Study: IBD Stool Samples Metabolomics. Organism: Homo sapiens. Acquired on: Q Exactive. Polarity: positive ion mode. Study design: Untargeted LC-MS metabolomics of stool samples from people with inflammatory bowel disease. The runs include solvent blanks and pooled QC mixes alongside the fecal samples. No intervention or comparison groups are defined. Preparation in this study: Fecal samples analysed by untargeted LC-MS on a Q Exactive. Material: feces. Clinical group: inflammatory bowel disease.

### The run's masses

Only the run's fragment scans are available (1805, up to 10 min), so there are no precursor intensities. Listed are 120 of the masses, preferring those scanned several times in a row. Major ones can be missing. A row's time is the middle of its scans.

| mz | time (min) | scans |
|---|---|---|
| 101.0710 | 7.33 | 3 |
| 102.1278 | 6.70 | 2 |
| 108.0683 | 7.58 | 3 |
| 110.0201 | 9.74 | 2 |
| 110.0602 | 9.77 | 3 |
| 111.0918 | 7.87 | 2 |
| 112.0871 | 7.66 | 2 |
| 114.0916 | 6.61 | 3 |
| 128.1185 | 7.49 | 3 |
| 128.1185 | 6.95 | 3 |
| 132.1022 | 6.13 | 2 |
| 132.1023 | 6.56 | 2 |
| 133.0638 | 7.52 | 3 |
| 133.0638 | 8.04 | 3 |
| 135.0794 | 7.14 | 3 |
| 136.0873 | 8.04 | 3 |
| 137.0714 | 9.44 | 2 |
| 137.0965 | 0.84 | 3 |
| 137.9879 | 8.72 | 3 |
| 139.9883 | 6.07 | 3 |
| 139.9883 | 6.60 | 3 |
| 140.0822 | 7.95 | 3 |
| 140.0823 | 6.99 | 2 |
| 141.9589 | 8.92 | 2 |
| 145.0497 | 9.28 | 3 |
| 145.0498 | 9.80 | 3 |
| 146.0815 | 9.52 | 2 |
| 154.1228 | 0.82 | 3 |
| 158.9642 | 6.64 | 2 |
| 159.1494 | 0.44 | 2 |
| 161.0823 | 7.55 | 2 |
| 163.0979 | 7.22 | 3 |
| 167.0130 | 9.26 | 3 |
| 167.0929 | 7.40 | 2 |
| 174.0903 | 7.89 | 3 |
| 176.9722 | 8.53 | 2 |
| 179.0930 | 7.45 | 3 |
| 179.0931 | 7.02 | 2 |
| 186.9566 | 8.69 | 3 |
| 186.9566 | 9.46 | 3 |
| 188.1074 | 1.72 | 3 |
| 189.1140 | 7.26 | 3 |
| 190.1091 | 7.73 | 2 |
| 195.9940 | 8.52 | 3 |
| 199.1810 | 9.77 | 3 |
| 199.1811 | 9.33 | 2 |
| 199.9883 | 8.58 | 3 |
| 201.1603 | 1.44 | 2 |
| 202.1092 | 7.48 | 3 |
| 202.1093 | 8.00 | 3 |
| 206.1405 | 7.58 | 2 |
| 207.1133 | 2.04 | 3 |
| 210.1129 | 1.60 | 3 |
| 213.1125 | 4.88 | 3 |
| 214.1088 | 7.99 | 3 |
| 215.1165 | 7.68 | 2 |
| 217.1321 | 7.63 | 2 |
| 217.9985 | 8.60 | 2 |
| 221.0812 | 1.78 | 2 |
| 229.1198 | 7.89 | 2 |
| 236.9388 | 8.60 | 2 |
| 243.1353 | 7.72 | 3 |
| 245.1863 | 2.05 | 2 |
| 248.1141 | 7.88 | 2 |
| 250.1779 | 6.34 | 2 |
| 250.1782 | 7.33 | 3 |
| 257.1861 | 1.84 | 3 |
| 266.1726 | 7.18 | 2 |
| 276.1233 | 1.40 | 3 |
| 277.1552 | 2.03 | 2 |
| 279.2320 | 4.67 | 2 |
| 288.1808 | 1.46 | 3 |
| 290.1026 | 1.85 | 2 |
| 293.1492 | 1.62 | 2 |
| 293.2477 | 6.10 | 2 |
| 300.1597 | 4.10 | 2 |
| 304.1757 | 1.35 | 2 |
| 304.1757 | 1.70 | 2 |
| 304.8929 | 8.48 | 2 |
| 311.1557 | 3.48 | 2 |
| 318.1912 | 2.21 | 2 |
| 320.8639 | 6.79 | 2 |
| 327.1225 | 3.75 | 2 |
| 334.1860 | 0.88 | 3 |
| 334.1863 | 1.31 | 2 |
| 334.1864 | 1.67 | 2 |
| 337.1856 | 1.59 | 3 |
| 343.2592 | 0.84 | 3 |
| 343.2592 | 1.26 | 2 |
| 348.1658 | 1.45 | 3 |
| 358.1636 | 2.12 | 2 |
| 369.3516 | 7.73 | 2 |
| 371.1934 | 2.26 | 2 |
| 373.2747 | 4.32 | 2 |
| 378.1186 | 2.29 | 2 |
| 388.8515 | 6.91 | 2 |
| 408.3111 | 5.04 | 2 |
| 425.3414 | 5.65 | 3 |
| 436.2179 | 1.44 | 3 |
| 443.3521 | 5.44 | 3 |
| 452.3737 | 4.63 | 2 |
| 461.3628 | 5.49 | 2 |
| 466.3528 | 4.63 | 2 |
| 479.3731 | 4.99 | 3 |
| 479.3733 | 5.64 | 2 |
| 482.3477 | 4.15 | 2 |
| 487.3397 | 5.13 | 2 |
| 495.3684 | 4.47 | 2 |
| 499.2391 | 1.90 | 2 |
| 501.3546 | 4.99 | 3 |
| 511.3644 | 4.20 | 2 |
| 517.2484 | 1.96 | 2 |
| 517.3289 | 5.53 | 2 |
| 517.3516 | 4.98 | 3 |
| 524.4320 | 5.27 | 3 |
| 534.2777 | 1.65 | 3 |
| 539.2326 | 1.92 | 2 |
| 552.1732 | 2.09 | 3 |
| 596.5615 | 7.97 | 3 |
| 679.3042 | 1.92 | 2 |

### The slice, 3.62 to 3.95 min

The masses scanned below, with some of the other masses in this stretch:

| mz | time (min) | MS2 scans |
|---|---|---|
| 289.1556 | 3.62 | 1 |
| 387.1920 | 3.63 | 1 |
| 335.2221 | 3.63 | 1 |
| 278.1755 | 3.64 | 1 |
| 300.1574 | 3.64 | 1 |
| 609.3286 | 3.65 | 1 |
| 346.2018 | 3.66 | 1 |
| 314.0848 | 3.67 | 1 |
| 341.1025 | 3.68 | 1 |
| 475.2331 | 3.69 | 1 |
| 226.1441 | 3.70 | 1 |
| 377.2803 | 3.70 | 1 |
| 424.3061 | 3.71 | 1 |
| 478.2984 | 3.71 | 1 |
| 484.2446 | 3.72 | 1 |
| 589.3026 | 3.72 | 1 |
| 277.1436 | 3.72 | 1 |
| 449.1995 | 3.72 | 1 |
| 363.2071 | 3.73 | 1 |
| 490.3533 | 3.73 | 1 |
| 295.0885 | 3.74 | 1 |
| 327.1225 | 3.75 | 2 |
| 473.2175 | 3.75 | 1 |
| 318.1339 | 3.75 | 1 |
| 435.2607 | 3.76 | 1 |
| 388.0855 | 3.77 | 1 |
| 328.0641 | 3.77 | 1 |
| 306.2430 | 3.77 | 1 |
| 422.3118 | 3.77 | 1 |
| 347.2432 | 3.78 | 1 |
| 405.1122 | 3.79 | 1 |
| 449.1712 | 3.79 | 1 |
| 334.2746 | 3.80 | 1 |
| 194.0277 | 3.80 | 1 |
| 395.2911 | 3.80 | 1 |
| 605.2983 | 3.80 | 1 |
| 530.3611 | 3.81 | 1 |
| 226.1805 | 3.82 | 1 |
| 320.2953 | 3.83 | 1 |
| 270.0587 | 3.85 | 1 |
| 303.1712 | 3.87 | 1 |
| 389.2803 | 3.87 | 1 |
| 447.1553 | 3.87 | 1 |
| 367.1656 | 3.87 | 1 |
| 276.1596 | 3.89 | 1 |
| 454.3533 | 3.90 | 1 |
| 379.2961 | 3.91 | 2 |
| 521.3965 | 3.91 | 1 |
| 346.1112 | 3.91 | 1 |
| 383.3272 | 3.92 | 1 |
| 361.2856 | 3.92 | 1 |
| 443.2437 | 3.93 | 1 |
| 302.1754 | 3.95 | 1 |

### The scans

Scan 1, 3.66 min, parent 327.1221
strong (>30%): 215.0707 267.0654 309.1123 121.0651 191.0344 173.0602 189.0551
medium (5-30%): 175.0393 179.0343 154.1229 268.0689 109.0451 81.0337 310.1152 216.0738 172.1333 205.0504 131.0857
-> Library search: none. Formula candidates: C14H20ClN4O3+, score 0.10. Precursor loses H2O to 309.1123. Fragments with one fitting formula: 172.1333 C9H18NO2+, 154.1229 C9H16NO+, 131.0857 C10H11+, 121.0651 C8H9O+, 81.0337 C5H5O+.

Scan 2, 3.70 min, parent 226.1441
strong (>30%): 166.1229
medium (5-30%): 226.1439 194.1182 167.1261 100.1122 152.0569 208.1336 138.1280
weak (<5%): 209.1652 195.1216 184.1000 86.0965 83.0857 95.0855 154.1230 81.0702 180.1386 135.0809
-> Ion C12H20NO3+, likely [M+H]+ of C12H19NO3; structure open. Confidence 0.97. Likely class: Carboxylic acids and derivatives.
Chance of each structure for C12H19NO3 [M+H]+: methyl 2-(3-oxo-2-azaspiro[4.5]decan-2-yl)acetate, COC(=O)CN1CC2(CCCCC2)CC1=O (in silico) 0.20; something else 0.80
Peaks: 100.1122 C6H14N+ (loss of C6H6O3); 138.1280 C9H16N+ (loss of C3H4O3); 166.1229 C10H16NO+ (loss of C2H4O2); 194.1182 C11H16NO2+ (loss of CH4O); 208.1336 C12H18NO2+ (loss of H2O); 226.1439 C12H20NO3+ (precursor)

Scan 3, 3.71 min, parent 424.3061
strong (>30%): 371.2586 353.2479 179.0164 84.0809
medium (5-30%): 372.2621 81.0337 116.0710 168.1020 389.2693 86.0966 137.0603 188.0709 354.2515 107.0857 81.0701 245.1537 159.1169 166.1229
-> Ion formula C24H42NO5+; adduct and structure open. Confidence 1.00. Likely class: Steroids and steroid derivatives.
Peaks: 81.0337 C5H5O+; 81.0701 C6H9+; 107.0857 C8H11+; 137.0603 C8H9O2+; 159.1169 C12H15+; 166.1229 C10H16NO+; 168.1020 C9H14NO2+; 188.0709 C11H10NO2+; 353.2479 C24H33O2+; 371.2586 C24H35O3+ (loss of 2 H2O + NH3); 389.2693 C24H37O4+ (loss of H2O + NH3)

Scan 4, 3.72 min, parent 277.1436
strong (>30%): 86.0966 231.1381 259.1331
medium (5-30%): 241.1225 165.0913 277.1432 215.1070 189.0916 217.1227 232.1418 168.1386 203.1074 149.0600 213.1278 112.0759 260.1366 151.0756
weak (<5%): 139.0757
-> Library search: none. No formula scored well. Precursor loses H2O to 259.1331, 2 H2O to 241.1225, CH2O2 to 231.1381. Fragments with one fitting formula: 168.1386 C10H18NO+, 151.0756 C9H11O2+, 112.0759 C6H10NO+, 86.0966 C5H12N+. Often a marker: 86.0966 (leucine or isoleucine immonium); isomers are possible.

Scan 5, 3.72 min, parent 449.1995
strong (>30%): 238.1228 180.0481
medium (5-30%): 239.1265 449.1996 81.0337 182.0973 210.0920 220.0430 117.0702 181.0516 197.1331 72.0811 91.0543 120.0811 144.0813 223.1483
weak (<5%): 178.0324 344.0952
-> [M+H]+ of C27H29ClN2O2, probably NC(=O)C(CCN1CCC(O)(c2ccc(Cl)cc2)CC1)(c1ccccc1)c1ccccc1. Confidence 0.71.
Chance of each structure for C27H29ClN2O2 [M+H]+: NC(=O)C(CCN1CCC(O)(c2ccc(Cl)cc2)CC1)(c1ccccc1)c1ccccc1 0.71; something else 0.29
Peaks: 72.0811 C4H10N+; 81.0337 C5H5O+; 91.0543 C7H7+; 117.0702 C9H9+; 120.0811 C8H10N+; 144.0813 C10H10N+; 182.0973 C13H12N+; 197.1331 C15H17+; 210.0920 C14H12NO+ (piece *C(C(N)=O)(c1ccccc1)c1ccccc1); 223.1483 C17H19+; 238.1228 C16H16NO+ (piece *CCC(C(N)=O)(c1ccccc1)c1ccccc1); 449.1996 C27H30ClN2O2+ (precursor)

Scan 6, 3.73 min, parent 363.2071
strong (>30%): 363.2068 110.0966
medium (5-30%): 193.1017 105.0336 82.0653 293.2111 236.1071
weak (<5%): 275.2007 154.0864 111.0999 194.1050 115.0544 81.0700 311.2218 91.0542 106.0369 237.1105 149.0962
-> Solifenacin, C23H26N2O2, [M+H]+, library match (level 2). SMILES O=C(OC1CN2CCC1CC2)N1CCc2ccccc2C1c1ccccc1 Isomers are not excluded. Compound class: Organoheterocyclic compounds / Tetrahydroisoquinolines.
Peaks: 81.0700 C6H9+; 82.0653 C5H8N+; 91.0542 C7H7+ benzyl/tropylium; 105.0336 C7H5O+; 110.0966 C7H12N+ (piece *C1CN2CCC1CC2); 115.0544 C9H7+; 154.0864 C8H12NO2+ (piece *C(=O)OC1CN2CCC1CC2); 193.1017 C15H13+ (loss of C8H14N2O2); 236.1071 C16H14NO+ (piece *C(=O)N1CCc2ccccc2C1c1ccccc1); 363.2068 C23H27N2O2+ (precursor)

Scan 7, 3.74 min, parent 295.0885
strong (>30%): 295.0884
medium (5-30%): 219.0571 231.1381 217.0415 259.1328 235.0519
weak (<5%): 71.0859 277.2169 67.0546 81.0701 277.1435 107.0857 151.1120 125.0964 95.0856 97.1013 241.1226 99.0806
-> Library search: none. No formula scored well. Precursor loses C6H6 to 217.0415. Fragments with one fitting formula: 99.0806 C6H11O+, 95.0856 C7H11+, 81.0701 C6H9+, 71.0859 C5H11+, 67.0546 C5H7+.

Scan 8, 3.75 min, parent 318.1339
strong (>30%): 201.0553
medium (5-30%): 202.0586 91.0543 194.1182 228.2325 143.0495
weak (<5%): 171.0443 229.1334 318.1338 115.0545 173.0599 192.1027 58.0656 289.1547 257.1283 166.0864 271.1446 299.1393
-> Ion formula C17H20NO5+; adduct and structure open. Confidence 0.97.
Peaks: 91.0543 C7H7+; 143.0495 C10H7O+ (loss of C7H13NO4); 171.0443 C11H7O2+ (loss of C6H13NO3); 194.1182 C11H16NO2+ (loss of C6H4O3); 201.0553 C12H9O3+ (loss of C5H11NO2); 318.1338 C17H20NO5+ (precursor)

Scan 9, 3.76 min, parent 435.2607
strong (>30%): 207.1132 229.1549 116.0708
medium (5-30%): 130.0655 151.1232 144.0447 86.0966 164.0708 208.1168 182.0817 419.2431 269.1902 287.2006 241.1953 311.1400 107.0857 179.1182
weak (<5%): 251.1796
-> Ion formula probably C22H35N4O5+. Confidence 0.50.
Peaks: 86.0966 C5H12N+; 107.0857 C8H11+; 116.0708 C5H10NO2+; 130.0655 C9H8N+; 144.0447 C9H6NO+; 151.1232 C9H15N2+; 164.0708 C9H10NO2+; 179.1182 C10H15N2O+; 182.0817 C9H12NO3+; 207.1132 C11H15N2O2+; 229.1549 C11H21N2O3+; 241.1953 C18H25+ (loss of C4H10N4O5); 251.1796 C19H23+ (loss of C3H12N4O5); 269.1902 C19H25O+ (loss of C3H10N4O4); 287.2006 C19H27O2+ (loss of C3H8N4O3); 419.2431 C22H33N3O5+•

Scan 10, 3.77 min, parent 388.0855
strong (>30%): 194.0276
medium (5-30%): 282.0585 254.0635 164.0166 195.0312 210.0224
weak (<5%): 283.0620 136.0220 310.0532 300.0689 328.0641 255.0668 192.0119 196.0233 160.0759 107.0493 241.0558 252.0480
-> Ion C19H18NO6S+, likely [M+H]+ of C19H17NO6S; structure open. Confidence 0.94.
Peaks: 164.0166 C8H6NOS+; 194.0276 C9H8NO2S+ (loss of C10H10O4); 210.0224 C9H8NO3S+ (loss of C10H10O3); 254.0635 C15H12NOS+ (loss of C4H6O5); 282.0585 C16H12NO2S+ (loss of C3H6O4)

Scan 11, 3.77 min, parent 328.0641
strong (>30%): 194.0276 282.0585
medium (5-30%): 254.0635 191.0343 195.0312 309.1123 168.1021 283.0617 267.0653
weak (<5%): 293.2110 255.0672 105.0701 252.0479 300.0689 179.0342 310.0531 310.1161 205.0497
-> Ion formula probably C17H14NO4S+. Confidence 0.55.
Peaks: 191.0343 C10H7O4+ (loss of C7H7NS); 194.0276 C9H8NO2S+ (loss of C8H6O2); 254.0635 C15H12NOS+ (loss of C2H2O3); 267.0653 C16H11O4+ (loss of CH3NS); 282.0585 C16H12NO2S+ (loss of CH2O2)

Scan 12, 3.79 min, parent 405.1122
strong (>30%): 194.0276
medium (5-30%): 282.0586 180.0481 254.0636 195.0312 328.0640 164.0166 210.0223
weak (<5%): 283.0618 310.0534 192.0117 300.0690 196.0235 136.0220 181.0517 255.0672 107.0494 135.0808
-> Comes out with scan 10, and together they fit one molecule, C19H17NO6S, as [M+H]+ there and [M+NH4]+ here. The ion is then C19H21N2O6S+.
Peaks: 164.0166 C8H6NOS+; 180.0481 C9H10NOS+; 194.0276 C9H8NO2S+; 210.0223 C9H8NO3S+ (loss of C10H13NO3); 254.0636 C15H12NOS+ (loss of C4H9NO5); 282.0586 C16H12NO2S+ (loss of C3H9NO4); 328.0640 C17H14NO4S+ (loss of C2H7NO2)

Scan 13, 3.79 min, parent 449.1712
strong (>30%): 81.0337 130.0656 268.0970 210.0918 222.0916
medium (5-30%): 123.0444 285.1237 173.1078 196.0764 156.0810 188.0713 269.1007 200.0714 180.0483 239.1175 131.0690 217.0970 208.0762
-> Ion C25H25N2O6+, likely [M+H]+ of C25H24N2O6; structure open. Confidence 0.93. Likely class: Carboxylic acids and derivatives.
Peaks: 81.0337 C5H5O+; 123.0444 C7H7O2+; 130.0656 C9H8N+; 156.0810 C11H10N+; 173.1078 C11H13N2+; 188.0713 C11H10NO2+; 196.0764 C13H10NO+; 200.0714 C12H10NO2+; 208.0762 C14H10NO+; 210.0918 C14H12NO+; 217.0970 C12H13N2O2+; 222.0916 C15H12NO+; 239.1175 C15H15N2O+; 268.0970 C16H14NO3+ (loss of C9H11NO3); 285.1237 C16H17N2O3+ (loss of C9H8O3)

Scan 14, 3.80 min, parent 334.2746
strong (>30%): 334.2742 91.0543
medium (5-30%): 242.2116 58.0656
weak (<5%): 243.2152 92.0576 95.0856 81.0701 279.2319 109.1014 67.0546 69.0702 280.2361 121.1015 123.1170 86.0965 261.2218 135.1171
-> Ion C21H36NO2+, likely [M]+ of C21H36NO2; structure open. Confidence 0.93.
Chance of each structure for C21H36NO2 [M]+: C[N+](C)(CCCCCCCCCCCC(=O)O)Cc1ccccc1 (in silico) 0.22; something else 0.78
Peaks: 58.0656 C3H8N+; 81.0701 C6H9+; 91.0543 C7H7+; 95.0856 C7H11+; 242.2116 C14H28NO2+ (loss of C7H8); 279.2319 C18H31O2+ (loss of C3H5N); 334.2742 C21H36NO2+ (precursor)

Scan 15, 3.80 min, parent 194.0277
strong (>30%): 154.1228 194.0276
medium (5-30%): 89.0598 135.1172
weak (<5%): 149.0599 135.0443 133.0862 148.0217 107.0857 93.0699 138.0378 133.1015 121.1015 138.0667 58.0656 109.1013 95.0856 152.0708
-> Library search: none. No formula scored well.

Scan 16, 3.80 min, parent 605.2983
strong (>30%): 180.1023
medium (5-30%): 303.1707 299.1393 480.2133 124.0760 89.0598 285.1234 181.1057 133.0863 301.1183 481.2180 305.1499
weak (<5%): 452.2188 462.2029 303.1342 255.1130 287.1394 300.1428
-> Ion C33H41N4O7+, likely [M+H]+ of C33H40N4O7; structure open. Confidence 0.95. Likely class: Tetrapyrroles and derivatives.
Peaks: 124.0760 C7H10NO+; 180.1023 C10H14NO2+; 255.1130 C15H15N2O2+; 285.1234 C16H17N2O3+; 287.1394 C16H19N2O3+; 299.1393 C17H19N2O3+; 301.1183 C16H17N2O4+; 303.1342 C16H19N2O4+; 303.1707 C17H23N2O3+; 305.1499 C16H21N2O4+; 452.2188 C25H30N3O5+ (loss of C8H11NO2); 462.2029 C26H28N3O5+ (loss of C7H13NO2); 480.2133 C26H30N3O6+ (loss of C7H11NO)

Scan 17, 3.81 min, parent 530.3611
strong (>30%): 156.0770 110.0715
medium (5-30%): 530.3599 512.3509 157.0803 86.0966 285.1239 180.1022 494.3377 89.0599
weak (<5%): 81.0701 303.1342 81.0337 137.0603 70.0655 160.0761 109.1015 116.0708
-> Ion formula C30H48N3O5+; adduct and structure open. Confidence 1.00. Likely class: Steroids and steroid derivatives.
Peaks: 70.0655 C4H8N+; 81.0337 C5H5O+; 81.0701 C6H9+; 86.0966 C5H12N+; 110.0715 C5H8N3+; 137.0603 C8H9O2+; 156.0770 C6H10N3O2+; 160.0761 C10H10NO+; 180.1022 C10H14NO2+; 285.1239 C16H17N2O3+; 303.1342 C16H19N2O4+; 494.3377 C30H44N3O3+ (loss of 2 H2O); 512.3509 C30H46N3O4+ (loss of H2O); 530.3599 C30H48N3O5+ (precursor)

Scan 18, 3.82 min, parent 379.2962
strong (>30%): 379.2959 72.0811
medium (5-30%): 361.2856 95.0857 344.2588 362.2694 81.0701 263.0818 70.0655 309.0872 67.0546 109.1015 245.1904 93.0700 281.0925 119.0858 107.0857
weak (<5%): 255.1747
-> Ion C22H39N2O3+, likely [M+H]+ of C22H38N2O3; structure open. Confidence 0.83.
Peaks: 67.0546 C5H7+; 70.0655 C4H8N+; 72.0811 C4H10N+; 81.0701 C6H9+; 93.0700 C7H9+; 95.0857 C7H11+; 107.0857 C8H11+; 109.1015 C8H13+; 119.0858 C9H11+; 245.1904 C17H25O+ (loss of C5H14N2O2); 344.2588 C22H34NO2+ (loss of H2O + NH3); 361.2856 C22H37N2O2+ (loss of H2O); 362.2694 C22H36NO3+ (loss of NH3); 379.2959 C22H39N2O3+ (precursor)

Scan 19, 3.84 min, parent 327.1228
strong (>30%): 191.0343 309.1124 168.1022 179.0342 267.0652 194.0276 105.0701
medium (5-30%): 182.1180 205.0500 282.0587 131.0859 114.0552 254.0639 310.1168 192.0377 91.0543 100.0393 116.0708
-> Ion C19H19O5+, likely [M+H]+ of C19H18O5; structure open. Confidence 0.94. Likely class: Coumarins and derivatives.
Chance of each structure for C19H18O5 [M+H]+: CC(O)CC(c1ccccc1)c1c(O)c2ccc(O)cc2oc1=O (in silico) 0.12; something else 0.88
Peaks: 91.0543 C7H7+; 105.0701 C8H9+; 131.0859 C10H11+ (loss of C9H8O5); 179.0342 C9H7O4+ (loss of C10H12O); 191.0343 C10H7O4+ (loss of C9H12O); 205.0500 C11H9O4+ (loss of C8H10O); 267.0652 C16H11O4+ (loss of C3H8O); 309.1124 C19H17O4+ (loss of H2O)

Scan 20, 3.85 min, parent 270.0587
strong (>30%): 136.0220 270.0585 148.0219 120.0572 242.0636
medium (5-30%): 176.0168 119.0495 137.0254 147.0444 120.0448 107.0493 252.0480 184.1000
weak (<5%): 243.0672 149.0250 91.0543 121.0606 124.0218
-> Ion C15H12NO2S+, likely [M+H]+ of C15H11NO2S; structure open. Confidence 0.92.
Chance of each structure for C15H11NO2S [M+H]+: 3-[(E)-2-(4-hydroxyphenyl)ethenyl]-1,3-benzothiazol-2-one, O=c1sc2ccccc2n1C=Cc1ccc(O)cc1 0.13; 2-[(4-hydroxyphenyl)methylidene]-4H-1,4-benzothiazin-3-one, O=C1Nc2ccccc2SC1=Cc1ccc(O)cc1 (in silico) 0.06; O=C1Nc2ccccc2SC=C1c1ccc(O)cc1 (in silico) 0.06; something else 0.75
Peaks: 107.0493 C7H7O+ (loss of C8H5NOS); 119.0495 C8H7O+ (loss of C7H5NOS); 120.0448 C7H6NO+ (loss of C8H6OS); 120.0572 C8H8O+•; 136.0220 C7H6NS+ (loss of C8H6O2); 147.0444 C9H7O2+ (loss of C6H5NS); 148.0219 C8H6NS+ (loss of C7H6O2); 176.0168 C9H6NOS+ (loss of C6H6O); 242.0636 C14H12NOS+ (loss of CO); 252.0480 C15H10NOS+ (loss of H2O); 270.0585 C15H12NO2S+ (precursor)

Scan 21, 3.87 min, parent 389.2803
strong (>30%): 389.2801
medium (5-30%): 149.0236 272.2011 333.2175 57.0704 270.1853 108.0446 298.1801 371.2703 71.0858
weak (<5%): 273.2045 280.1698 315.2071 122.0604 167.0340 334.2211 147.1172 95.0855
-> Ion formula C23H37N2O3+; adduct and structure open. Confidence 0.91. Likely class: Steroids and steroid derivatives.
Peaks: 57.0704 C4H9+; 71.0858 C5H11+; 95.0855 C7H11+; 108.0446 C6H6NO+; 122.0604 C7H8NO+; 147.1172 C11H15+; 149.0236 C8H5O3+; 270.1853 C18H24NO+ (loss of C5H13NO2); 272.2011 C18H26NO+ (loss of C5H11NO2); 315.2071 C19H27N2O2+ (loss of C4H10O); 333.2175 C19H29N2O3+ (loss of C4H8); 371.2703 C23H35N2O2+ (loss of H2O); 389.2801 C23H37N2O3+ (precursor)

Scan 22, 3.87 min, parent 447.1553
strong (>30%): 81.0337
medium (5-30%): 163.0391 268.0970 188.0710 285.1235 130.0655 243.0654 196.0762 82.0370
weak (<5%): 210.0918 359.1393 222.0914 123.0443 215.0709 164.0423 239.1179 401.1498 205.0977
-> Ion C25H23N2O6+, likely [M+H]+ of C25H22N2O6; structure open. Confidence 0.99. Likely class: Carboxylic acids and derivatives.
Chance of each structure for C25H22N2O6 [M+H]+: O=C(O)C(Cc1c[nH]c2ccccc12)N(Cc1ccco1)C(=O)C=Cc1ccc(O)c(O)c1 (in silico) 0.22; something else 0.78
Peaks: 81.0337 C5H5O+; 130.0655 C9H8N+; 163.0391 C9H7O3+; 188.0710 C11H10NO2+; 196.0762 C13H10NO+; 210.0918 C14H12NO+; 243.0654 C14H11O4+; 268.0970 C16H14NO3+ (loss of C9H9NO3); 285.1235 C16H17N2O3+ (loss of C9H6O3)

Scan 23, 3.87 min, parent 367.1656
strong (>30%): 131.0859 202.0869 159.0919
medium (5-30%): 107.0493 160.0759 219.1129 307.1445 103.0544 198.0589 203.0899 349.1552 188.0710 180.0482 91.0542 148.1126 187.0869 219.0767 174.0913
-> Ion C21H23N2O4+, likely [M+H]+ of C21H22N2O4; structure open. Confidence 0.95. Likely class: Carboxylic acids and derivatives.
Chance of each structure for C21H22N2O4 [M+H]+: COC(=O)C(Cc1c[nH]c2ccccc12)NC(=O)CCc1ccccc1O 0.11; COC(=O)C(Cc1c[nH]c2ccccc12)NC(=O)CCc1ccc(O)cc1 (in silico) 0.07; COC(=O)C(Cc1c[nH]c2ccccc12)NC(=O)C(O)Cc1ccccc1 (in silico) 0.03; something else 0.79
Peaks: 91.0542 C7H7+; 103.0544 C8H7+; 107.0493 C7H7O+; 131.0859 C10H11+; 148.1126 C10H14N+; 159.0919 C10H11N2+; 160.0759 C10H10NO+; 174.0913 C11H12NO+ (loss of C10H11NO3); 187.0869 C11H11N2O+ (loss of C10H12O3); 188.0710 C11H10NO2+ (loss of C10H13NO2); 202.0869 C12H12NO2+ (loss of C9H11NO2); 219.0767 C11H11N2O3+ (loss of C10H12O); 219.1129 C12H15N2O2+ (loss of C9H8O2); 307.1445 C19H19N2O2+ (loss of C2H4O2); 349.1552 C21H21N2O3+ (loss of H2O)

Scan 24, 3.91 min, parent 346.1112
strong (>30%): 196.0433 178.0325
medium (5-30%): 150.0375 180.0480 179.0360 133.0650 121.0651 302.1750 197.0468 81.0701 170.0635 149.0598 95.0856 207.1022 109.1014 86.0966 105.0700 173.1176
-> Tentatively COc1ccc(C2Sc3ccccc3N(CCO)C(=O)C2O)cc1 (C18H19NO4S, [M+H]+). Confidence 0.56.
Chance of each structure for C18H19NO4S [M+H]+: COc1ccc(C2Sc3ccccc3N(CCO)C(=O)C2O)cc1 0.56; something else 0.44
Peaks: 81.0701 C6H9+; 86.0966 C5H12N+; 95.0856 C7H11+; 105.0700 C8H9+; 109.1014 C8H13+; 121.0651 C8H9O+; 133.0650 C9H9O+; 149.0598 C9H9O2+ (loss of C9H11NO2S); 150.0375 C8H8NS+ (loss of C10H12O4); 170.0635 C8H12NOS+ (loss of C10H8O3); 178.0325 C9H8NOS+ (loss of C9H12O3); 180.0480 C9H10NOS+ (loss of C9H10O3); 196.0433 C9H10NO2S+ (loss of C9H10O2); 207.1022 C12H15O3+ (loss of C6H5NOS)

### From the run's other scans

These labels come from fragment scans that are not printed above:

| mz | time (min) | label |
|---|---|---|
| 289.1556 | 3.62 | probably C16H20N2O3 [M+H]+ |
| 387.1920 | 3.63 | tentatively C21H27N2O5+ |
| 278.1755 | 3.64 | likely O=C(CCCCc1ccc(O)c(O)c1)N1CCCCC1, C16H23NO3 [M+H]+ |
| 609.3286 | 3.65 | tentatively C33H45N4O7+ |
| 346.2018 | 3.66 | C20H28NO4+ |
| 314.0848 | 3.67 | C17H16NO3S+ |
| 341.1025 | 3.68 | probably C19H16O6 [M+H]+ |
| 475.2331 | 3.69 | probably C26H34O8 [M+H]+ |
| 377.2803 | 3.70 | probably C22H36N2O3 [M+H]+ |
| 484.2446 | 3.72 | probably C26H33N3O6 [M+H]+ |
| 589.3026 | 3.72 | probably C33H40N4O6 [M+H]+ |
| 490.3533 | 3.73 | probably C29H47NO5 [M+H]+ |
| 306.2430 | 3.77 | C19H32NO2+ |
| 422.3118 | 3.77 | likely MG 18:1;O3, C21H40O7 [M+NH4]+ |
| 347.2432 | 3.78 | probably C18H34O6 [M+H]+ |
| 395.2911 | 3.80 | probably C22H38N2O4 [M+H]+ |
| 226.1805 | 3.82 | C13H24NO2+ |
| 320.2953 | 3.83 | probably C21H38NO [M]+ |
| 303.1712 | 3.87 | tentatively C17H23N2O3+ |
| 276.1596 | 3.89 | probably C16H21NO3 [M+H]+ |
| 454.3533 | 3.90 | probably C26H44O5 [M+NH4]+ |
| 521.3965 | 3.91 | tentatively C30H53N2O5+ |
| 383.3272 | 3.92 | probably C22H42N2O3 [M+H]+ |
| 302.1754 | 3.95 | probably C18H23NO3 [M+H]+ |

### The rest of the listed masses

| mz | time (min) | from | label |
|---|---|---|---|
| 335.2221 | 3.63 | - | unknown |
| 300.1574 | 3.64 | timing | probably [M+Na]+ of the molecule that gives 278.1755 (likely O=C(CCCCc1ccc(O)c(O)c1)N1CCCCC1) |
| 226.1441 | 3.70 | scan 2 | probably C12H19NO3 [M+H]+ |
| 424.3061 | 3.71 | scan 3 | C24H42NO5+ |
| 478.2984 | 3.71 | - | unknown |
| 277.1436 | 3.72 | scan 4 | unknown |
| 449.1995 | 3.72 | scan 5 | likely NC(=O)C(CCN1CCC(O)(c2ccc(Cl)cc2)CC1)(c1ccccc1)c1ccccc1, C27H29ClN2O2 [M+H]+ |
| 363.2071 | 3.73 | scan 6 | putatively Solifenacin, C23H26N2O2 [M+H]+ |
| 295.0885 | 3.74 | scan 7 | unknown |
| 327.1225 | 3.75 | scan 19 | probably C19H18O5 [M+H]+ |
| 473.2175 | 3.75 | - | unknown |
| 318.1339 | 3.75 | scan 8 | C17H20NO5+ |
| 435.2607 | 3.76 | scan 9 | tentatively C22H35N4O5+ |
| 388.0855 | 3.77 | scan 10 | probably C19H17NO6S [M+H]+ |
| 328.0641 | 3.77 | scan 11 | tentatively C17H14NO4S+ |
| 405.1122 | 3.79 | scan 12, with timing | probably [M+NH4]+ of the molecule that gives 388.0855 (C19H17NO6S) |
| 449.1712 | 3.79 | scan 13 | probably C25H24N2O6 [M+H]+ |
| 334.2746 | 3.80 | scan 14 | probably C21H36NO2 [M]+ |
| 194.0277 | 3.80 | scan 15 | unknown |
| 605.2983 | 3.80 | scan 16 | probably C33H40N4O7 [M+H]+ |
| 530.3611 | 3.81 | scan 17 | C30H48N3O5+ |
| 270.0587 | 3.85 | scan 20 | probably C15H11NO2S [M+H]+ |
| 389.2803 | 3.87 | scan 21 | C23H37N2O3+ |
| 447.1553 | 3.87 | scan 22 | probably C25H22N2O6 [M+H]+ |
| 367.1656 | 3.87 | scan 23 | probably C21H22N2O4 [M+H]+ |
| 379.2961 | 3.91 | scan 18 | probably C22H38N2O3 [M+H]+ |
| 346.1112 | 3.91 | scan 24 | tentatively COc1ccc(C2Sc3ccccc3N(CCO)C(=O)C2O)cc1, C18H19NO4S [M+H]+ |
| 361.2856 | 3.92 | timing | probably [M+H-H2O]+ of the molecule that gives 379.2961 (C22H38N2O3) |
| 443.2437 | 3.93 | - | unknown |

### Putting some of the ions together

- At 3.64 min, 2 masses probably come from one molecule, likely O=C(CCCCc1ccc(O)c(O)c1)N1CCCCC1 (C16H23NO3): 278.1755 [M+H]+ and 300.1574 [M+Na]+.
- At 3.77 min, 2 masses probably come from one molecule, C19H17NO6S: 388.0855 [M+H]+ and 405.1122 [M+NH4]+.
- At 3.91 min, 2 masses probably come from one molecule, C22H38N2O3: 379.2961 [M+H]+ and 361.2856 [M+H-H2O]+.